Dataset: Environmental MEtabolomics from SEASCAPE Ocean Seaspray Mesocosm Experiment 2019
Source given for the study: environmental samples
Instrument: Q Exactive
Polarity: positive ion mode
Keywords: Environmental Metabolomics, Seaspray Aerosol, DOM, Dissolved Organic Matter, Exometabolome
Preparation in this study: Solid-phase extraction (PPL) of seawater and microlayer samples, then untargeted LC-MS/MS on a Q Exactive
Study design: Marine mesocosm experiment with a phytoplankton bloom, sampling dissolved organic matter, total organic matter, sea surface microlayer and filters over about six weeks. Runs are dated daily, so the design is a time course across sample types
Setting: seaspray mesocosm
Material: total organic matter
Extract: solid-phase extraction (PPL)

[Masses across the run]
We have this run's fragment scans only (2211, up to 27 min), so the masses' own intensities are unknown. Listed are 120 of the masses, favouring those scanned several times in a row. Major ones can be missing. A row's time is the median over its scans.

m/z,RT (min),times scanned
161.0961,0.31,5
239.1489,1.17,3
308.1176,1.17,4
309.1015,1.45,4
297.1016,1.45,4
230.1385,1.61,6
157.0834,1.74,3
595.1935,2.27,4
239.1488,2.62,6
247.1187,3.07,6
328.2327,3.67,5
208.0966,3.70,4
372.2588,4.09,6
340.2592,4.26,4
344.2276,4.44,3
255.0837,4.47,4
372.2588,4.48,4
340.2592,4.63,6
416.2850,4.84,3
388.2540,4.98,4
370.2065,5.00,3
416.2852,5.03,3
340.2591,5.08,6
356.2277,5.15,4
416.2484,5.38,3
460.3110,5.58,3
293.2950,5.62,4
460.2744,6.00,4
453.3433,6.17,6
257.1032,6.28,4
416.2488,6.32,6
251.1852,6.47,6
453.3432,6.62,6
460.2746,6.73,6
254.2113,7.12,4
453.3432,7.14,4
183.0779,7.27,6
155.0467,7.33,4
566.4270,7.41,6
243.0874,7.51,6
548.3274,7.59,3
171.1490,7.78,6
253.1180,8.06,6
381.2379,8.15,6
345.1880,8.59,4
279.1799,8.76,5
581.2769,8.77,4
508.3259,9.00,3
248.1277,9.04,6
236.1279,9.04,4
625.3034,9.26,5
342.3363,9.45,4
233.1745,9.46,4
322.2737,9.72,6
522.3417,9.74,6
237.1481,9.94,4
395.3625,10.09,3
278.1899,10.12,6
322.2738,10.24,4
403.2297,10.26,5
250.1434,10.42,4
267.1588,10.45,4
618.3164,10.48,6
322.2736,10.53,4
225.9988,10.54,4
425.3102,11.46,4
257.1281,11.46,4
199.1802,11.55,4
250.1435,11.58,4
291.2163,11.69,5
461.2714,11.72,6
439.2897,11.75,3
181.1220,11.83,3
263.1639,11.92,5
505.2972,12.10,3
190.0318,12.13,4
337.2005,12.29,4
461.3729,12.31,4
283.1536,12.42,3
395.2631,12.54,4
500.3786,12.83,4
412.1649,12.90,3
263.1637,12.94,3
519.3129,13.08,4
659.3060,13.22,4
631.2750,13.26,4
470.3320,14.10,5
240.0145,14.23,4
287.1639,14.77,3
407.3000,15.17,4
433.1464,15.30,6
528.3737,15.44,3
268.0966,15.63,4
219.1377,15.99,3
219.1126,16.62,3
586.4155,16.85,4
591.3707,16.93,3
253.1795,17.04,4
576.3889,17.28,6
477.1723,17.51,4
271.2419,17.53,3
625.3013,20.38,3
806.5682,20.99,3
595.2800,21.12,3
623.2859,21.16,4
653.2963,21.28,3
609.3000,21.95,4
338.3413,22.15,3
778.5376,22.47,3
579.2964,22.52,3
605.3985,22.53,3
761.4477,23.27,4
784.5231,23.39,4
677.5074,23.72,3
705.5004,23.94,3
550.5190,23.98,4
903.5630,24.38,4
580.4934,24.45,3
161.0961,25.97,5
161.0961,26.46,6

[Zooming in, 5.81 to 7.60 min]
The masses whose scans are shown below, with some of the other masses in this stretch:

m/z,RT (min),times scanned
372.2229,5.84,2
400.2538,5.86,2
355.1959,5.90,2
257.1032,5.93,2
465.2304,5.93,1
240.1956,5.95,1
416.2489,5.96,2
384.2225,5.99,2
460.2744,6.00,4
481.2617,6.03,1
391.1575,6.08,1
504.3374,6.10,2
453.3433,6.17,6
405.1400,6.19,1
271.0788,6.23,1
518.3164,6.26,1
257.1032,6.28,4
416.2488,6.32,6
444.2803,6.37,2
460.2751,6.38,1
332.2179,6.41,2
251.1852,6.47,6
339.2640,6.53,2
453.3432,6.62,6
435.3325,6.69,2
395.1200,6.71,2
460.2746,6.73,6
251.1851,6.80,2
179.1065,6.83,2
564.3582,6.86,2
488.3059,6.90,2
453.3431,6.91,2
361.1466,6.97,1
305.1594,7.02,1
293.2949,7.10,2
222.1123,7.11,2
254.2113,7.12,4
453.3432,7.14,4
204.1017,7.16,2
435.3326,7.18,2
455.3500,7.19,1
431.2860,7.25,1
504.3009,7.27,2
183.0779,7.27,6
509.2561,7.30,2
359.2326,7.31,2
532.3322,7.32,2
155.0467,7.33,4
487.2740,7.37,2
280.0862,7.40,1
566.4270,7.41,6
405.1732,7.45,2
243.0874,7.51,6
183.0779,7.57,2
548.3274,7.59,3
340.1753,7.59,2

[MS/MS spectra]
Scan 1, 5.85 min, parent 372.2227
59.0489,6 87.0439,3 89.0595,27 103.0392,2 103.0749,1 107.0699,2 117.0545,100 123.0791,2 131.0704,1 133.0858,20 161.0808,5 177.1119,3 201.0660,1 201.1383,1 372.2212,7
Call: Likely COC(=O)COCCOCCOCCOCCOCCOCCO (C15H30O9, [M+NH4]+). Estimated probability 0.73.
Fragment ions:
- m/z 59.0489 C3H7O+
- m/z 89.0595 C4H9O2+ (*CCOCCO)
- m/z 117.0545 C5H9O3+
- m/z 133.0858 C6H13O3+ (*CCOCCOCCO)
- m/z 161.0808 C7H13O4+
- m/z 372.2212 C15H34NO9+ precursor
Chance of each structure for C15H30O9 [M+NH4]+:
- 73% COC(=O)COCCOCCOCCOCCOCCOCCO
- 5% O=C(O)CCOCCOCCOCCOCCOCCOCCO
- 22% none of these

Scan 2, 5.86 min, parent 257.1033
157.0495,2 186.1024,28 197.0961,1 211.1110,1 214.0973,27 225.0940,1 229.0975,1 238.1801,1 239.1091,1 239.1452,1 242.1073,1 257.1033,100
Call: Likely Lumiflavin, Cc1cc2nc3c(O)nc(=O)nc-3n(C)c2cc1C (C13H12N4O2, [M+H]+). Estimated probability 0.81.
Fragment ions:
- m/z 186.1024 C11H12N3+ loss of C2HNO2
- m/z 214.0973 C12H12N3O+ loss of HNCO
- m/z 257.1033 C13H13N4O2+ precursor
Chance of each structure for C13H12N4O2 [M+H]+:
- 81% Lumiflavin, Cc1cc2nc3c(O)nc(=O)nc-3n(C)c2cc1C
- 19% none of these

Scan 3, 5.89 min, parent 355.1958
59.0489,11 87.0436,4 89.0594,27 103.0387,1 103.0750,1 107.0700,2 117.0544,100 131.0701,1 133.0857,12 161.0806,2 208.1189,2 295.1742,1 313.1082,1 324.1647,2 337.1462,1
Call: Elutes with scan 1, and together they fit one molecule, C15H30O9, as [M+NH4]+ there and [M+H]+ here. [M+H]+ of C15H30O9; best candidate, uncertain: COC(=O)COCCOCCOCCOCCOCCOCCO. Estimated probability 0.62.
Fragment ions:
- m/z 59.0489 C3H7O+
- m/z 87.0436 C4H7O2+
- m/z 89.0594 C4H9O2+
- m/z 117.0544 C5H9O3+
- m/z 133.0857 C6H13O3+
Chance of each structure for C15H30O9 [M+H]+:
- 62% COC(=O)COCCOCCOCCOCCOCCOCCO
- 38% none of these

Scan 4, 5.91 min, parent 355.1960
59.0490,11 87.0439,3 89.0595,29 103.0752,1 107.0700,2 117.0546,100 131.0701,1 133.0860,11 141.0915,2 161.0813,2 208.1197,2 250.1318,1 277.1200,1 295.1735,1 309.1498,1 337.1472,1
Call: Elutes with scan 1, and together they fit one molecule, C15H30O9, as [M+NH4]+ there and [M+H]+ here. [M+H]+ of C15H30O9; best candidate, uncertain: COC(=O)COCCOCCOCCOCCOCCOCCO. Estimated probability 0.62.
Fragment ions:
- m/z 59.0490 C3H7O+
- m/z 89.0595 C4H9O2+
- m/z 117.0546 C5H9O3+
- m/z 133.0860 C6H13O3+
Chance of each structure for C15H30O9 [M+H]+:
- 62% COC(=O)COCCOCCOCCOCCOCCOCCO
- 38% none of these

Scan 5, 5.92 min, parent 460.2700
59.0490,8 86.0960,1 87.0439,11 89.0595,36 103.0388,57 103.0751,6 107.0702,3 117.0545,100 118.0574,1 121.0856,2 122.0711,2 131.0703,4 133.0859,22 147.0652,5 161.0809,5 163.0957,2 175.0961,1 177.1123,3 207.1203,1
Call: Small ions: 161.0809 C7H13O4+, 133.0859 C6H13O3+, 117.0545 C5H9O3+, 103.0751 C5H11O2+, 103.0388 C4H7O3+, 89.0595 C4H9O2+, 87.0439 C4H7O2+, 59.0490 C3H7O+. Tentative formulas, best first: C26H38NO6+, score 0.31.

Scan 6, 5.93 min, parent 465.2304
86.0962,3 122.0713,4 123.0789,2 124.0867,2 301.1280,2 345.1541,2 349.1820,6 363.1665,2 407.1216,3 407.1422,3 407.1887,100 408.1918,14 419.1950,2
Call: [M+Na]+ of C19H38O11; best candidate, uncertain: COC(=O)COCCOCCOCCOCCOCCOCCOCCOCCO. Another ion of the same compound would help confirm this. Estimated probability 0.69.
Fragment ions:
- m/z 349.1820 C14H30NaO8+ loss of C5H8O3
- m/z 407.1887 C16H32NaO10+ loss of C3H6O

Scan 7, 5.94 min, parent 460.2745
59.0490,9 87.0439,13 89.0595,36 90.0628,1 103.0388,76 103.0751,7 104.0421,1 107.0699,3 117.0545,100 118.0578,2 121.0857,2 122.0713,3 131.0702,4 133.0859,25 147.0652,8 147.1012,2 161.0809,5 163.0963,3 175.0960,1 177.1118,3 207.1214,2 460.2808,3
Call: Elutes with scan 6, and together they fit one molecule, C19H38O11, as [M+Na]+ there and [M+NH4]+ here. Likely COC(=O)COCCOCCOCCOCCOCCOCCOCCOCCO (C19H38O11, [M+NH4]+). Estimated probability 0.71. Class: Carboxylic acids and derivatives.
Fragment ions:
- m/z 59.0490 C3H7O+
- m/z 87.0439 C4H7O2+
- m/z 89.0595 C4H9O2+ (*CCOCCO)
- m/z 103.0388 C4H7O3+
- m/z 103.0751 C5H11O2+
- m/z 117.0545 C5H9O3+
- m/z 131.0702 C6H11O3+
- m/z 133.0859 C6H13O3+ (*CCOCCOCCO)
- m/z 147.0652 C6H11O4+
- m/z 161.0809 C7H13O4+
Chance of each structure for C19H38O11 [M+NH4]+:
- 71% COC(=O)COCCOCCOCCOCCOCCOCCOCCOCCO
- 5% O=C(O)CCOCCOCCOCCOCCOCCOCCOCCOCCO
- 24% none of these

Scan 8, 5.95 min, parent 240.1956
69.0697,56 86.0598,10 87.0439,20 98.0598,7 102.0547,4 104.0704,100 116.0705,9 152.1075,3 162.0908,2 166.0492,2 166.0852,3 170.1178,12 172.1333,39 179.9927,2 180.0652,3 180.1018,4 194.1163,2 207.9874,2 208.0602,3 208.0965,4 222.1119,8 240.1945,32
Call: Likely formula C14H25NO2 ([M+H]+, ion C14H26NO2+). Estimated probability 0.84.
Fragment ions:
- m/z 69.0697 C5H9+ loss of C9H17NO2
- m/z 86.0598 C4H8NO+ loss of C10H18O
- m/z 87.0439 C4H7O2+ loss of C10H19N
- m/z 98.0598 C5H8NO+ loss of C9H18O
- m/z 104.0704 C4H10NO2+ loss of C10H16
- m/z 116.0705 C5H10NO2+ loss of C9H16
- m/z 170.1178 C9H16NO2+ loss of C5H10
- m/z 172.1333 C9H18NO2+ loss of C5H8
- m/z 240.1945 C14H26NO2+ precursor
Chance of each structure for C14H25NO2 [M+H]+:
- 11% CC(C)=CCN(CC=C(C)C)CCCC(=O)O (in silico)
- 89% none of these

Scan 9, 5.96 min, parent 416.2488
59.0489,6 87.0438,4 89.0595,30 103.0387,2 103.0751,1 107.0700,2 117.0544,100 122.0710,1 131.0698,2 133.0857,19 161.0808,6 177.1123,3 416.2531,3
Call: Likely COC(=O)COCCOCCOCCOCCOCCOCCOCCO (C17H34O10, [M+NH4]+). Estimated probability 0.70.
Fragment ions:
- m/z 59.0489 C3H7O+
- m/z 89.0595 C4H9O2+ (*CCOCCO)
- m/z 117.0544 C5H9O3+
- m/z 133.0857 C6H13O3+ (*CCOCCOCCO)
- m/z 161.0808 C7H13O4+
- m/z 416.2531 C17H38NO10+ precursor
Chance of each structure for C17H34O10 [M+NH4]+:
- 70% COC(=O)COCCOCCOCCOCCOCCOCCOCCO
- 4% O=C(O)CCOCCOCCOCCOCCOCCOCCOCCO
- 26% none of these

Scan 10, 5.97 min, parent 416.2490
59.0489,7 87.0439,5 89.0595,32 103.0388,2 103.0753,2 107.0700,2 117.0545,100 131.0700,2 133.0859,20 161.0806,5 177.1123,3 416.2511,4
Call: Likely COC(=O)COCCOCCOCCOCCOCCOCCOCCO (C17H34O10, [M+NH4]+). Estimated probability 0.70. Class: Carboxylic acids and derivatives.
Fragment ions:
- m/z 59.0489 C3H7O+
- m/z 87.0439 C4H7O2+
- m/z 89.0595 C4H9O2+ (*CCOCCO)
- m/z 117.0545 C5H9O3+
- m/z 133.0859 C6H13O3+ (*CCOCCOCCO)
- m/z 161.0806 C7H13O4+
- m/z 416.2511 C17H38NO10+ precursor
Chance of each structure for C17H34O10 [M+NH4]+:
- 70% COC(=O)COCCOCCOCCOCCOCCOCCOCCO
- 4% O=C(O)CCOCCOCCOCCOCCOCCOCCOCCO
- 26% none of these

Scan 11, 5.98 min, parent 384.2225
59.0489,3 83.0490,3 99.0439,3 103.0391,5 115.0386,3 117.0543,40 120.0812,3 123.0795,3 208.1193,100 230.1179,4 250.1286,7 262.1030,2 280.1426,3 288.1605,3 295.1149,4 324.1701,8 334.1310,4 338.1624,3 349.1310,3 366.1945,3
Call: Small ions: 117.0543 C5H9O3+, 103.0391 C4H7O3+.

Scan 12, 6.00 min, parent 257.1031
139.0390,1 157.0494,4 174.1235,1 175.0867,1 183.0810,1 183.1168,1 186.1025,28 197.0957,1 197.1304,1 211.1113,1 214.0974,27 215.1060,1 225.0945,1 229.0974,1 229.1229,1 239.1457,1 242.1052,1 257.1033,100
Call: Likely Lumiflavin, Cc1cc2nc3c(O)nc(=O)nc-3n(C)c2cc1C (C13H12N4O2, [M+H]+). Estimated probability 0.79.
Fragment ions:
- m/z 186.1025 C11H12N3+ loss of C2HNO2
- m/z 214.0974 C12H12N3O+ loss of HNCO
- m/z 257.1033 C13H13N4O2+ precursor
Chance of each structure for C13H12N4O2 [M+H]+:
- 79% Lumiflavin, Cc1cc2nc3c(O)nc(=O)nc-3n(C)c2cc1C
- 21% none of these

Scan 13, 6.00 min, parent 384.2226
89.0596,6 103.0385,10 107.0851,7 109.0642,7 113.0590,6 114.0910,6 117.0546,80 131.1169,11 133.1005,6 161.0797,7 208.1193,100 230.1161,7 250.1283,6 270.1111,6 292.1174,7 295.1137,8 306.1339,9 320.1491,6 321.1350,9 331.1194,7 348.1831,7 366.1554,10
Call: Small ions: 117.0546 C5H9O3+, 114.0910 C6H12NO+, 109.0642 C7H9O+, 107.0851 C8H11+, 103.0385 C4H7O3+, 89.0596 C4H9O2+.

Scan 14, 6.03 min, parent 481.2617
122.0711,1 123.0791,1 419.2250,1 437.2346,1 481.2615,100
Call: [M+Na]+ of C20H42O11; best candidate, uncertain: decaethylene glycol, OCCOCCOCCOCCOCCOCCOCCOCCOCCOCCO. This scan alone may not settle the call. Estimated probability 0.56.
Fragment ions:
- m/z 419.2250 C18H36NaO9+ loss of C2H6O2
- m/z 437.2346 C18H38NaO10+ loss of C2H4O
- m/z 481.2615 C20H42NaO11+ precursor
Chance of each structure for C20H42O11 [M+Na]+:
- 56% decaethylene glycol, OCCOCCOCCOCCOCCOCCOCCOCCOCCOCCO
- 44% none of these

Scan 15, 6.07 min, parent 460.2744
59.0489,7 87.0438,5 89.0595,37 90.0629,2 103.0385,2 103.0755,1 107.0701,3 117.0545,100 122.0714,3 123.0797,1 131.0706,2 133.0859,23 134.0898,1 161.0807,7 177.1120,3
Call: Comes out with scan 6, and the two masses fit one molecule, C19H38O11, as [M+Na]+ there and [M+NH4]+ here. Likely COC(=O)COCCOCCOCCOCCOCCOCCOCCOCCO (C19H38O11, [M+NH4]+). Estimated probability 0.73. Class: Carboxylic acids and derivatives.
Fragment ions:
- m/z 59.0489 C3H7O+
- m/z 87.0438 C4H7O2+
- m/z 89.0595 C4H9O2+ (*CCOCCO)
- m/z 117.0545 C5H9O3+
- m/z 133.0859 C6H13O3+ (*CCOCCOCCO)
- m/z 161.0807 C7H13O4+
Chance of each structure for C19H38O11 [M+NH4]+:
- 73% COC(=O)COCCOCCOCCOCCOCCOCCOCCOCCO
- 5% O=C(O)CCOCCOCCOCCOCCOCCOCCOCCOCCO
- 22% none of these

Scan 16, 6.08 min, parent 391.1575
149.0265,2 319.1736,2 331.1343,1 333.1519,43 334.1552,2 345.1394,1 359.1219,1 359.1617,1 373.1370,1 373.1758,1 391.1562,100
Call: Likely formula C15H28O10 ([M+Na]+, ion C15H28NaO10+). This scan alone may not settle the call. Estimated probability 0.90.
Fragment ions:
- m/z 333.1519 C13H26NaO8+ loss of C2H2O2
- m/z 391.1562 C15H28NaO10+ precursor
Chance of each structure for C15H28O10 [M+Na]+:
- 39% COC(=O)COCCOCCOCCOCCOCCOCC(=O)O
- 61% none of these

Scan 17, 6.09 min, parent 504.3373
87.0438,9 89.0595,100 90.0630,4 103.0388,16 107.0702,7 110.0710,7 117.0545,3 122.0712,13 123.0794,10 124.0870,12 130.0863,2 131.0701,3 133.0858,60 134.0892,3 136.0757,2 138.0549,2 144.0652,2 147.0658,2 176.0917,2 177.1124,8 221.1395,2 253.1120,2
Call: Likely formula C22H46O11 ([M+NH4]+, ion C22H50NO11+). Estimated probability 0.86.
Fragment ions:
- m/z 87.0438 C4H7O2+
- m/z 89.0595 C4H9O2+
- m/z 103.0388 C4H7O3+
- m/z 107.0702 C4H11O3+
- m/z 123.0794 C8H11O+
- m/z 133.0858 C6H13O3+
- m/z 177.1124 C8H17O4+
Chance of each structure for C22H46O11 [M+NH4]+:
- 10% CCOCCOCCOCCOCCOCCOCCOCCOCCOCCOCCO
- 7% OCCOCCOCCOCCOCCCCOCCOCCOCCOCCOCCO
- 83% none of these

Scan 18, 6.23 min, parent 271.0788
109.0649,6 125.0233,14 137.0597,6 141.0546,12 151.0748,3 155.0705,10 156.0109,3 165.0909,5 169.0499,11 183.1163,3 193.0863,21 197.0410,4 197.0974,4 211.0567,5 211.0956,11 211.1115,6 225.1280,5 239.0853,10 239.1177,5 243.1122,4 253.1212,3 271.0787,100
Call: Ion formula C10H16NaO7+; adduct and structure open. This scan alone may not settle the call.

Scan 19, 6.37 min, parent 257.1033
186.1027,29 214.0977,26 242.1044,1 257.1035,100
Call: Likely Lumiflavin, Cc1cc2nc3c(O)nc(=O)nc-3n(C)c2cc1C (C13H12N4O2, [M+H]+). Estimated probability 0.80. Class: Pteridines and derivatives.
Fragment ions:
- m/z 186.1027 C11H12N3+ loss of C2HNO2
- m/z 214.0977 C12H12N3O+ loss of HNCO
- m/z 257.1035 C13H13N4O2+ precursor
Chance of each structure for C13H12N4O2 [M+H]+:
- 80% Lumiflavin, Cc1cc2nc3c(O)nc(=O)nc-3n(C)c2cc1C
- 20% none of these

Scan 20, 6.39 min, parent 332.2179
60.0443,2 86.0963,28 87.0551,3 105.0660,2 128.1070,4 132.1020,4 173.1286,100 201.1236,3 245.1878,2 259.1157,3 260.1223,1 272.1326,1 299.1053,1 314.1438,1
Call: Likely formula C15H29N3O5 ([M+H]+, ion C15H30N3O5+). Estimated probability 0.99.
Fragment ions:
- m/z 86.0963 C5H12N+
- m/z 128.1070 C7H14NO+
- m/z 132.1020 C6H14NO2+
- m/z 173.1286 C8H17N2O2+ loss of C7H13NO3
Chance of each structure for C15H29N3O5 [M+H]+:
- 16% Ser-Ile-Ile, CCC(C)C(NC(=O)C(NC(=O)C(N)CO)C(C)CC)C(=O)O
- 10% Ser-Ile-Leu, CCC(C)C(NC(=O)C(N)CO)C(=O)NC(CC(C)C)C(=O)O
- 4% Ser-Leu-Leu, CC(C)CC(NC(=O)C(CC(C)C)NC(=O)C(N)CO)C(=O)O
- 4% Ser-Leu-Ile, CCC(C)C(NC(=O)C(CC(C)C)NC(=O)C(N)CO)C(=O)O
- 66% none of these

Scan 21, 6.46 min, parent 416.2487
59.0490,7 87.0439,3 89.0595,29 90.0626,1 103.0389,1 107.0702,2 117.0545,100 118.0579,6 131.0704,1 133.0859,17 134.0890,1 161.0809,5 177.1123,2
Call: Likely COC(=O)COCCOCCOCCOCCOCCOCCOCCO (C17H34O10, [M+NH4]+). Estimated probability 0.70.
Fragment ions:
- m/z 59.0490 C3H7O+
- m/z 89.0595 C4H9O2+ (*CCOCCO)
- m/z 117.0545 C5H9O3+
- m/z 133.0859 C6H13O3+ (*CCOCCOCCO)
- m/z 161.0809 C7H13O4+
Chance of each structure for C17H34O10 [M+NH4]+:
- 70% COC(=O)COCCOCCOCCOCCOCCOCCOCCO
- 4% O=C(O)CCOCCOCCOCCOCCOCCOCCOCCO
- 26% none of these

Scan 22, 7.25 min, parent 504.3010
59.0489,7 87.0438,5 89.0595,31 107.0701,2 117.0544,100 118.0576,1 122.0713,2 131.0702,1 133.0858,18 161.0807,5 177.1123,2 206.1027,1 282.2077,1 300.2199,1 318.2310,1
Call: Likely COC(=O)COCCOCCOCCOCCOCCOCCOCCOCCOCCO (C21H42O12, [M+NH4]+). Estimated probability 0.79. Class: Carboxylic acids and derivatives.
Fragment ions:
- m/z 59.0489 C3H7O+
- m/z 87.0438 C4H7O2+
- m/z 89.0595 C4H9O2+ (*CCOCCO)
- m/z 117.0544 C5H9O3+
- m/z 133.0858 C6H13O3+ (*CCOCCOCCO)
- m/z 161.0807 C7H13O4+
Chance of each structure for C21H42O12 [M+NH4]+:
- 79% COC(=O)COCCOCCOCCOCCOCCOCCOCCOCCOCCO
- 21% none of these

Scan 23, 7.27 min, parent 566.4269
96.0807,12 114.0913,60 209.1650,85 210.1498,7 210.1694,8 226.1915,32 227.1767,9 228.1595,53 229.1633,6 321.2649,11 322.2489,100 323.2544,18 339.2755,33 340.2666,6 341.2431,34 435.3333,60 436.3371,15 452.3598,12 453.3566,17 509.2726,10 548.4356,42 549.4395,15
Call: Best ion formula, uncertain: C30H56N5O5+. Estimated probability 0.64.
Fragment ions:
- m/z 96.0807 C6H10N+
- m/z 114.0913 C6H12NO+
- m/z 209.1650 C12H21N2O+
- m/z 226.1915 C12H24N3O+
- m/z 228.1595 C12H22NO3+
- m/z 321.2649 C18H33N4O+
- m/z 322.2489 C18H32N3O2+
- m/z 339.2755 C18H35N4O2+
- m/z 341.2431 C18H33N2O4+
- m/z 435.3333 C24H43N4O3+ loss of C6H13NO2
- m/z 452.3598 C24H46N5O3+ loss of C6H10O2
- m/z 453.3566 C27H49O5+ loss of C3H7N5
Chance of each structure for C30H55N5O5 [M+H]+:
- 11% O=C1CCCCCNC(=O)CCCCCNC(=O)CCCCCNC(=O)CCCCCNC(=O)CCCCCN1
- 7% N#CCCCCCNC(=O)CCCCCNC(=O)CCCCCNC(=O)CCCCCNC(=O)CCCCCO (in silico)
- 82% none of these

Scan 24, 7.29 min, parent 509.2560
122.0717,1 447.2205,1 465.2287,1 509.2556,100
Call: Appears at about the same time as scan 22, and the two masses fit one molecule, C21H42O12, as [M+NH4]+ there and [M+Na]+ here. The ion is then C21H42NaO12+.
Fragment ions:
- m/z 122.0717 C8H10O+•
- m/z 447.2205 C19H36NaO10+ loss of C2H6O2
- m/z 509.2556 C21H42NaO12+ precursor

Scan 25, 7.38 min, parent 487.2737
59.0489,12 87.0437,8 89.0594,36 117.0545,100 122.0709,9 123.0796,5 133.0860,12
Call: [M+H]+ of C21H42O12; best candidate, uncertain: COC(=O)COCCOCCOCCOCCOCCOCCOCCOCCOCCO. Estimated probability 0.62.
Fragment ions:
- m/z 59.0489 C3H7O+
- m/z 87.0437 C4H7O2+
- m/z 89.0594 C4H9O2+
- m/z 117.0545 C5H9O3+
- m/z 123.0796 C8H11O+
- m/z 133.0860 C6H13O3+
Chance of each structure for C21H42O12 [M+H]+:
- 62% COC(=O)COCCOCCOCCOCCOCCOCCOCCOCCOCCO
- 7% O=C(O)CCOCCOCCOCCOCCOCCOCCOCCOCCOCCO
- 31% none of these

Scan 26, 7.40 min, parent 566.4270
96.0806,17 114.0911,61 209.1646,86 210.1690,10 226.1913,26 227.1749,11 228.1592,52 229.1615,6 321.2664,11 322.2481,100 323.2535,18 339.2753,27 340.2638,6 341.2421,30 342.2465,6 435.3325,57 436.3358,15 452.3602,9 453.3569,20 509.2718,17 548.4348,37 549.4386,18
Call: Best ion formula, uncertain: C30H56N5O5+. Estimated probability 0.64.
Fragment ions:
- m/z 96.0806 C6H10N+
- m/z 114.0911 C6H12NO+
- m/z 209.1646 C12H21N2O+
- m/z 226.1913 C12H24N3O+
- m/z 227.1749 C12H23N2O2+
- m/z 228.1592 C12H22NO3+
- m/z 321.2664 C20H35NO2+•
- m/z 322.2481 C18H32N3O2+
- m/z 339.2753 C18H35N4O2+
- m/z 341.2421 C16H31N5O3+•
- m/z 435.3325 C24H43N4O3+ loss of C6H13NO2
- m/z 453.3569 C27H49O5+ loss of C3H7N5
Chance of each structure for C30H55N5O5 [M+H]+:
- 11% O=C1CCCCCNC(=O)CCCCCNC(=O)CCCCCNC(=O)CCCCCNC(=O)CCCCCN1
- 7% N#CCCCCCNC(=O)CCCCCNC(=O)CCCCCNC(=O)CCCCCNC(=O)CCCCCO (in silico)
- 82% none of these

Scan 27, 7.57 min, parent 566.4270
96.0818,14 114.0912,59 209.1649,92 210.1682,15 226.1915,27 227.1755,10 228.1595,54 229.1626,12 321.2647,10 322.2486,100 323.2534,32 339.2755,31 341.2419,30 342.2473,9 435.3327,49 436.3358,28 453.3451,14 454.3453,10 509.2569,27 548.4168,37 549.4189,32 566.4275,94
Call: Best ion formula, uncertain: C30H56N5O5+. Estimated probability 0.64.
Fragment ions:
- m/z 114.0912 C6H12NO+
- m/z 209.1649 C12H21N2O+
- m/z 226.1915 C12H24N3O+
- m/z 227.1755 C12H23N2O2+
- m/z 228.1595 C12H22NO3+
- m/z 321.2647 C18H33N4O+
- m/z 322.2486 C18H32N3O2+
- m/z 339.2755 C18H35N4O2+
- m/z 341.2419 C16H31N5O3+•
- m/z 435.3327 C24H43N4O3+ loss of C6H13NO2
- m/z 548.4168 C30H54N5O4+ loss of H2O
- m/z 566.4275 C30H56N5O5+ precursor
Chance of each structure for C30H55N5O5 [M+H]+:
- 11% O=C1CCCCCNC(=O)CCCCCNC(=O)CCCCCNC(=O)CCCCCNC(=O)CCCCCN1
- 7% N#CCCCCCNC(=O)CCCCCNC(=O)CCCCCNC(=O)CCCCCNC(=O)CCCCCO (in silico)
- 82% none of these

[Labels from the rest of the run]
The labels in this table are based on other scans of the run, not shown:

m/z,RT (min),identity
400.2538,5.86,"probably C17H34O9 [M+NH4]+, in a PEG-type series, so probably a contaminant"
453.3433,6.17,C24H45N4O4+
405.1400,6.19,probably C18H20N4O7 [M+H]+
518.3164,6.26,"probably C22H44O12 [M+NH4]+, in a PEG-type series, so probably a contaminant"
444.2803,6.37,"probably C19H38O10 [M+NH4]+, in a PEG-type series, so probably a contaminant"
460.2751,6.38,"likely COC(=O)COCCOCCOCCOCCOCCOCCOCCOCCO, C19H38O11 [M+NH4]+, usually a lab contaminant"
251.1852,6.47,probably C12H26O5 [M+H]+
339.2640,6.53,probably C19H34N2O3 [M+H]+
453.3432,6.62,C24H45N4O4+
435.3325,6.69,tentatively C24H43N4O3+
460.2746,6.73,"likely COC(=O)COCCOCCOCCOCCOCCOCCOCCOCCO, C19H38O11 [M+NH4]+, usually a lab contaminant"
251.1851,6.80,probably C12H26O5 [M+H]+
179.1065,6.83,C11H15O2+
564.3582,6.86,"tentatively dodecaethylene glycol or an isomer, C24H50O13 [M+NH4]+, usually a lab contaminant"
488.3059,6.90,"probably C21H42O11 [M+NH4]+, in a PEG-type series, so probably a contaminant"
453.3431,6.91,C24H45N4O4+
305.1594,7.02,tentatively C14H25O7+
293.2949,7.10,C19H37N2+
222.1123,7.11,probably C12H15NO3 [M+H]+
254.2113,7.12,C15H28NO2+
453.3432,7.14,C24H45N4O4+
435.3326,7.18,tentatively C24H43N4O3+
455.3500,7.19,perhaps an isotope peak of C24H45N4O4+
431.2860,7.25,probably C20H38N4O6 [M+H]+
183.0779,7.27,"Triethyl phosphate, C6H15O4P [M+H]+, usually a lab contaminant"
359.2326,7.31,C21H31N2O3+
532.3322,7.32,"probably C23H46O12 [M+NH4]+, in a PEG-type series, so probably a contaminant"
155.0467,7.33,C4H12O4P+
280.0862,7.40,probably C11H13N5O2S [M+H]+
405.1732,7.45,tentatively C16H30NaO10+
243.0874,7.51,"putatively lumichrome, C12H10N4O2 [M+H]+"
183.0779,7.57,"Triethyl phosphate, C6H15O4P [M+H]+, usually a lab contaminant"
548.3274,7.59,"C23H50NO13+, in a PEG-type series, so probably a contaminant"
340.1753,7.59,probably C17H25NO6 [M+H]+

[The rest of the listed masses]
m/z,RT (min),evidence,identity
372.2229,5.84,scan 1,"likely COC(=O)COCCOCCOCCOCCOCCOCCO, C15H30O9 [M+NH4]+, usually a lab contaminant"
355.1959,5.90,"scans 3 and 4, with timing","probably [M+H]+ of the molecule that gives 372.2229 (likely COC(=O)COCCOCCOCCOCCOCCOCCO), usually a lab contaminant"
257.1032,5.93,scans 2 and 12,"likely Lumiflavin, C13H12N4O2 [M+H]+"
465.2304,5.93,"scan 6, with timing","probably [M+Na]+ of the molecule that gives 460.2744 (likely COC(=O)COCCOCCOCCOCCOCCOCCOCCOCCO), usually a lab contaminant"
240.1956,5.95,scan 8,probably C14H25NO2 [M+H]+
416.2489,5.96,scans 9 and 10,"likely COC(=O)COCCOCCOCCOCCOCCOCCOCCO, C17H34O10 [M+NH4]+, usually a lab contaminant"
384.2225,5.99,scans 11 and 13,unknown
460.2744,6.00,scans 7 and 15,"likely COC(=O)COCCOCCOCCOCCOCCOCCOCCOCCO, C19H38O11 [M+NH4]+, usually a lab contaminant"
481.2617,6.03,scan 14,"tentatively decaethylene glycol, C20H42O11 [M+Na]+, usually a lab contaminant"
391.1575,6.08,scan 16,probably C15H28O10 [M+Na]+
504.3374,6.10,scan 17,"probably C22H46O11 [M+NH4]+, in a PEG-type series, so probably a contaminant"
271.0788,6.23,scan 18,probably C10H16NaO7+
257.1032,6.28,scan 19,"likely Lumiflavin, C13H12N4O2 [M+H]+"
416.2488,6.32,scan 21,"likely COC(=O)COCCOCCOCCOCCOCCOCCOCCO, C17H34O10 [M+NH4]+, usually a lab contaminant"
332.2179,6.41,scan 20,probably C15H29N3O5 [M+H]+
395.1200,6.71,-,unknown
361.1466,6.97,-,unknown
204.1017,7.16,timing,probably [M+H-H2O]+ of the molecule that gives 222.1123 (C12H15NO3)
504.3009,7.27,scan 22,"likely COC(=O)COCCOCCOCCOCCOCCOCCOCCOCCOCCO, C21H42O12 [M+NH4]+, usually a lab contaminant"
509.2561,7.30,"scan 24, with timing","probably [M+Na]+ of the molecule that gives 504.3009 (likely COC(=O)COCCOCCOCCOCCOCCOCCOCCOCCOCCO), usually a lab contaminant"
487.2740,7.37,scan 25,"tentatively COC(=O)COCCOCCOCCOCCOCCOCCOCCOCCOCCO, C21H42O12 [M+H]+, usually a lab contaminant"
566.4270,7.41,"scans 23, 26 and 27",tentatively C30H56N5O5+

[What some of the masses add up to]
- At 5.84 min, 2 masses probably come from one molecule, likely COC(=O)COCCOCCOCCOCCOCCOCCO (C15H30O9), usually a lab contaminant: 372.2229 [M+NH4]+ and 355.1959 [M+H]+.
- At 6.00 min, 2 masses probably come from one molecule, likely COC(=O)COCCOCCOCCOCCOCCOCCOCCOCCO (C19H38O11), usually a lab contaminant: 460.2744 [M+NH4]+ and 465.2304 [M+Na]+.
- At 7.11 min, 2 masses probably come from one molecule, C12H15NO3: 222.1123 [M+H]+ and 204.1017 [M+H-H2O]+.
- At 7.27 min, 2 masses probably come from one molecule, likely COC(=O)COCCOCCOCCOCCOCCOCCOCCOCCOCCO (C21H42O12), usually a lab contaminant: 504.3009 [M+NH4]+ and 509.2561 [M+Na]+.